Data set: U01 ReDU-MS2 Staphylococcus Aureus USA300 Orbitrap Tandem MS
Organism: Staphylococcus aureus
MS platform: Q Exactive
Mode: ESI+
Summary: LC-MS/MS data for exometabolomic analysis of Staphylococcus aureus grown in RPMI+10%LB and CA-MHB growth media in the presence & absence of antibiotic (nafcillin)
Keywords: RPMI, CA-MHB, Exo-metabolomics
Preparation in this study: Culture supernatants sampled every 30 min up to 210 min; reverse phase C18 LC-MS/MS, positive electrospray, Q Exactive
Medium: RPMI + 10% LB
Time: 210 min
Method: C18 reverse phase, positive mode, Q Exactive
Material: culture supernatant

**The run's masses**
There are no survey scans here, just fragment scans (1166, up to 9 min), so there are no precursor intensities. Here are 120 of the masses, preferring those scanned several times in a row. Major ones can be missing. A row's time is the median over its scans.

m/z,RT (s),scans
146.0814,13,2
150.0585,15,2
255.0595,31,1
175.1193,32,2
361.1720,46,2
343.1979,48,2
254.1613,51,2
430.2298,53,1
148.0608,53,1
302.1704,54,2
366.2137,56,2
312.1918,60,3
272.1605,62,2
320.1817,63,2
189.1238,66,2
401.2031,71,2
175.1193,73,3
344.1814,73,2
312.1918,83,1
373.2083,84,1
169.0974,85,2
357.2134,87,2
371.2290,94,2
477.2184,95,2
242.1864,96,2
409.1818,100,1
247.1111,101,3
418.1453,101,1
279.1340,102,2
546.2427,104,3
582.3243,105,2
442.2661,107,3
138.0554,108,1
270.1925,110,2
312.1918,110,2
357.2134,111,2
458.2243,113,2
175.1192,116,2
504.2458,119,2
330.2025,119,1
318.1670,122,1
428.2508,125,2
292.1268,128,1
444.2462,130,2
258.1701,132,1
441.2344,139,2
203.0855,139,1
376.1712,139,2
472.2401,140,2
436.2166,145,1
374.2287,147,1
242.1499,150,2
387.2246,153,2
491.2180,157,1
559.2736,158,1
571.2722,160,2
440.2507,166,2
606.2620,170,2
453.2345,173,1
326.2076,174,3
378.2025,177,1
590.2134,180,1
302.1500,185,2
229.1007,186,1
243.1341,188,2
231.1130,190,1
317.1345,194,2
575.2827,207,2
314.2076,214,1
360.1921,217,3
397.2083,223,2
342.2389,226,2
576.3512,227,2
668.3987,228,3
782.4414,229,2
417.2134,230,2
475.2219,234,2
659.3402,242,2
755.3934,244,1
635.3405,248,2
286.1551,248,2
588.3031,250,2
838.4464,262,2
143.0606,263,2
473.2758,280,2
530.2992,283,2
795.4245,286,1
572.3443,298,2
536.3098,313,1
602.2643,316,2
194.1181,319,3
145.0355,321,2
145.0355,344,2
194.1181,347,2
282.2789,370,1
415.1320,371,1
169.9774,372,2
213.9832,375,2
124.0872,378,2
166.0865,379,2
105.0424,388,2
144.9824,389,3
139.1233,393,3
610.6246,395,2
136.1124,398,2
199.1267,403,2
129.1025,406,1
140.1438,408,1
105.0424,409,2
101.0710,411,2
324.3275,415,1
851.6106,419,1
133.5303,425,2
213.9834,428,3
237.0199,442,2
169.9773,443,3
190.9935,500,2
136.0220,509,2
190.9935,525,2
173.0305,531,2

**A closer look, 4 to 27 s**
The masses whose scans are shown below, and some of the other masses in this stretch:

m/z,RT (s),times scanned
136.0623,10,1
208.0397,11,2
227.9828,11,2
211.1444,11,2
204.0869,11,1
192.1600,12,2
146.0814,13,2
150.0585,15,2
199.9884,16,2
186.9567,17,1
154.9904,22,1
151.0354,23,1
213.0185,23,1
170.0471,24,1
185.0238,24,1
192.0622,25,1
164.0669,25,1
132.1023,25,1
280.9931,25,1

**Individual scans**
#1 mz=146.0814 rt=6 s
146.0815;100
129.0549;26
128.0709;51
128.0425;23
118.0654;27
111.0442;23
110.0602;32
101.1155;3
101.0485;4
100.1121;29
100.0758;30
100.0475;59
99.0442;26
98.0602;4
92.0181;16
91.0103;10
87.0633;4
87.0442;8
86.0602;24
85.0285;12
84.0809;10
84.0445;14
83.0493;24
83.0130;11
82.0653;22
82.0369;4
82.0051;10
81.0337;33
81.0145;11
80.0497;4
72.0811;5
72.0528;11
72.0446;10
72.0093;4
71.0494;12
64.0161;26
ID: Composition C6H12NO3+; not identified further. Confidence 0.93.
Annotated peaks: 71.0494 = C4H7O+ loss of C2H5NO2 | 72.0446 = C3H6NO+ loss of C3H6O2 | 72.0811 = C4H10N+ loss of C2H2O3 | 80.0497 = C5H6N+ | 81.0337 = C5H5O+ | 82.0051 = C4H2O2+• | 82.0653 = C5H8N+ loss of CH2O2 + H2O | 83.0130 = C4H3O2+ | 83.0493 = C5H7O+ loss of CH5NO2 | 84.0445 = C4H6NO+ loss of C2H6O2 | 84.0809 = C5H10N+ loss of CH2O3 | 85.0285 = C4H5O2+ loss of C2H7NO | 86.0602 = C4H8NO+ loss of C2H4O2 | 87.0442 = C4H7O2+ loss of C2H5NO | 98.0602 = C5H8NO+ loss of CH4O2 | 99.0442 = C5H7O2+ loss of CH5NO | 100.0758 = C5H10NO+ loss of CH2O2 | 110.0602 = C6H8NO+ loss of 2 H2O | 111.0442 = C6H7O2+ loss of H2O + NH3 | 128.0709 = C6H10NO2+ loss of H2O | 129.0549 = C6H9O3+ loss of NH3 | 146.0815 = precursor

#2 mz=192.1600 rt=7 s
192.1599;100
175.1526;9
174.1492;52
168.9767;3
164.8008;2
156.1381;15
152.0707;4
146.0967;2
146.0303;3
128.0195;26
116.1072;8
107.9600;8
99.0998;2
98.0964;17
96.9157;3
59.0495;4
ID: Likely Triisopropanolamine, CC(O)CN(CC(C)O)CC(C)O (C9H21NO3, [M+H]+). Confidence 0.89. Likely class: Organonitrogen compounds.
Possible structures for C9H21NO3 [M+H]+ (probability): Triisopropanolamine, CC(O)CN(CC(C)O)CC(C)O, p=0.89 | not listed, p=0.11
Annotated peaks: 59.0495 = C3H7O+ | 98.0964 = C6H12N+ | 116.1072 = C6H14NO+ loss of C3H8O2 | 156.1381 = C9H18NO+ loss of 2 H2O | 174.1492 = C9H20NO2+ loss of H2O | 192.1599 = precursor

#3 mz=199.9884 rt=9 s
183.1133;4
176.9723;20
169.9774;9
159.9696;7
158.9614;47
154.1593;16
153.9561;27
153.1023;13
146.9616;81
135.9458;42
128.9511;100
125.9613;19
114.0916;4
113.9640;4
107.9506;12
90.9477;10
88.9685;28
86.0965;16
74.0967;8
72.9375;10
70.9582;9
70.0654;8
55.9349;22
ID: Likely inorganic or metal-containing ion. Confidence 0.80.

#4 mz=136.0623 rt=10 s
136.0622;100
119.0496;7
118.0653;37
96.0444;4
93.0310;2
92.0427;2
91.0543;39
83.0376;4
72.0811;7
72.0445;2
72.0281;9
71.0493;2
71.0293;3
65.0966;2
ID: Best ion formula, uncertain: C5H6N5+.

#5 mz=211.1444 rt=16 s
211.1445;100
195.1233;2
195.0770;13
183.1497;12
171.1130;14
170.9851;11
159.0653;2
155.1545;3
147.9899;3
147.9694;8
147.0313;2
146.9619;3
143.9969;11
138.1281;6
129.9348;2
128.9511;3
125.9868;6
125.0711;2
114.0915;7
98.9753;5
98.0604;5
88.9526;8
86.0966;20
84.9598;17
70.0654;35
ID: [M+H]+ of C11H18N2O2; a weak lead is Cyclo(proline-leucine), CC(C)CC1NC(=O)C2CCCN2C1=O or something close to it. Confidence 0.58. Likely class: Carboxylic acids and derivatives.
Annotated peaks: 70.0654 = C4H8N+ | 86.0966 = C5H12N+ | 98.0604 = C5H8NO+ | 114.0915 = C6H12NO+ loss of C5H7NO | 125.0711 = C6H9N2O+ loss of C5H10O | 138.1281 = C9H16N+ loss of C2H3NO2 | 155.1545 = C9H19N2+ loss of C2O2 | 171.1130 = C8H15N2O2+ loss of C3H4 | 183.1497 = C10H19N2O+ loss of CO | 211.1445 = precursor

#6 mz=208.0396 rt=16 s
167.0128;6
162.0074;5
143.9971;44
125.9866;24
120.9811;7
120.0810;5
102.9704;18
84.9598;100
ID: Likely calcium adduct ion: CaC7H10N3O2+. Confidence 0.80.

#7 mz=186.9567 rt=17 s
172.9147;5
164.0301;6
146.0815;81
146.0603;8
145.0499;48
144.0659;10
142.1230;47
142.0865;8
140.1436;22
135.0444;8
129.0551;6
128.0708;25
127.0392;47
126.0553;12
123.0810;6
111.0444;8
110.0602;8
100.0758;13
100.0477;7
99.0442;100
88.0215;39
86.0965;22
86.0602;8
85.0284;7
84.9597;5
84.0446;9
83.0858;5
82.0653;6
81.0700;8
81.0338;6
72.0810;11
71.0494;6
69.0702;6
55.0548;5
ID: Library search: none. Formula: undetermined.

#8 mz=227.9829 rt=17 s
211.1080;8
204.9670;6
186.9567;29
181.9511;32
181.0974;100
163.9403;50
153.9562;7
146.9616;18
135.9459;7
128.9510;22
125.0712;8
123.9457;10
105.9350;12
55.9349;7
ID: Likely inorganic or metal-containing ion. Confidence 0.80.

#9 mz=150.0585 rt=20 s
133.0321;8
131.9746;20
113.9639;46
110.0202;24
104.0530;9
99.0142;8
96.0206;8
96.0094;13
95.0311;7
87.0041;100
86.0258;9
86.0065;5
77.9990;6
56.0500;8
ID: Composition C5H12NO2S+; not identified further. Much of the strong signal is not assigned to this ion.

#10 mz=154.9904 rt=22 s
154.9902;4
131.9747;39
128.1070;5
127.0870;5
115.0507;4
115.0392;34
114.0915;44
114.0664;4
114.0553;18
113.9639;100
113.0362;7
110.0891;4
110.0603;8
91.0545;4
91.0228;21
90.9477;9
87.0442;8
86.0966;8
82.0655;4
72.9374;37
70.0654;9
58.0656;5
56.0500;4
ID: Likely iron adduct ion: FeC4H7N2O+. Confidence 0.92.

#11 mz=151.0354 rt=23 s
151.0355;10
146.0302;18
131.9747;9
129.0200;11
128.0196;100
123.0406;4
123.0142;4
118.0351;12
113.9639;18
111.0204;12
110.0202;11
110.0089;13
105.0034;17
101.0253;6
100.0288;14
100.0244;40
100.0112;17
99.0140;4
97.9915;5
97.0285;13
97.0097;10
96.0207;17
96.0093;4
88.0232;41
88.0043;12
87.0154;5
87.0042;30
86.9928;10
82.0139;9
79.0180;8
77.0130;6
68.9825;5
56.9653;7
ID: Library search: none. Formula: undetermined. By mass alone: 97.0285 C5H5O2+.

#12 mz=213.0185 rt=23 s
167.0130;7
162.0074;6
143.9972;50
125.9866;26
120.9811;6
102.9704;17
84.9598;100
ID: Likely calcium adduct ion: CaC6H9N2O4+. Confidence 0.89.

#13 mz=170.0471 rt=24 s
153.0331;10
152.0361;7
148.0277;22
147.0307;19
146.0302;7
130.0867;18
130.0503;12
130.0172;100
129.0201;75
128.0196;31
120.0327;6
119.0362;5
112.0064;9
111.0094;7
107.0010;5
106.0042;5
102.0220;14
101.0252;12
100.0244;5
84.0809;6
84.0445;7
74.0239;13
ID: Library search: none. Formula: undetermined. By mass alone: 130.0503 C5H8NO3+.

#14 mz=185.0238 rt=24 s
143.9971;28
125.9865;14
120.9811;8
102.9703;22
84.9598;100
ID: Likely calcium adduct ion: CaC5H9N2O3+. Confidence 0.93.

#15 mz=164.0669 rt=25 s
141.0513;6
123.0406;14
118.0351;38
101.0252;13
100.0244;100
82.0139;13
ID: Likely magnesium adduct ion: MgC6H10N3O+. Confidence 0.56.

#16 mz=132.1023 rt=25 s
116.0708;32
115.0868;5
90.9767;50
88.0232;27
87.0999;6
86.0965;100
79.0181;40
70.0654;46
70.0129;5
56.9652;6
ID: Ion C6H14NO2+, likely [M+H]+ of C6H13NO2; structure open. Confidence 0.89.
Possible structures for C6H13NO2 [M+H]+ (probability): Isoleucine, CCC(C)C(N)C(=O)O, p=0.13 | Leucine, CC(C)CC(N)C(=O)O, p=0.05 | not listed, p=0.82
Annotated peaks: 70.0654 = C4H8N+ loss of C2H6O2 | 86.0965 = C5H12N+ loss of CH2O2 | 116.0708 = C5H10NO2+ loss of CH4

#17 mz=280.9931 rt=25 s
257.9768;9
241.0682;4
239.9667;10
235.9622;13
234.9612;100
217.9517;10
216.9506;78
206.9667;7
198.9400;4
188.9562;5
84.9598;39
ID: Likely inorganic or metal-containing ion. Confidence 0.80.

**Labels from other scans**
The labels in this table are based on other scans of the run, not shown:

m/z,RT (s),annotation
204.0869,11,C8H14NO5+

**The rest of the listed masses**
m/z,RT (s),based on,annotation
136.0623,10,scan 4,tentatively C5H6N5+
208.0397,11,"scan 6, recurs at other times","probably a calcium adduct ion (perhaps background, or a peak's tail)"
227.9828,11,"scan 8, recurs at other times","probably an inorganic or metal-containing ion (perhaps background, or a peak's tail)"
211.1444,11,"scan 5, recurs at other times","tentatively Cyclo(proline-leucine) or an isomer, C11H18N2O2 [M+H]+ (perhaps background, or a peak's tail)"
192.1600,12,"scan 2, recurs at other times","likely Triisopropanolamine, C9H21NO3 [M+H]+, usually a lab contaminant (perhaps background, or a peak's tail)"
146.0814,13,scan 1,C6H12NO3+
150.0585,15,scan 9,probably C5H12NO2S+ (the spectrum may be mixed)
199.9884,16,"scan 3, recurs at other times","probably an inorganic or metal-containing ion (perhaps background, or a peak's tail)"
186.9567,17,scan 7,unlabelled
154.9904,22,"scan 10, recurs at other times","probably an iron adduct ion (perhaps background, or a peak's tail)"
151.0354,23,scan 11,unlabelled
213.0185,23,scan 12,probably a calcium adduct ion
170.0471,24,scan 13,unlabelled
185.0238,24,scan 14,probably a calcium adduct ion
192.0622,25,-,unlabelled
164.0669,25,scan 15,probably a magnesium adduct ion
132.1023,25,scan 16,probably C6H13NO2 [M+H]+
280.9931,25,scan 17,probably an inorganic or metal-containing ion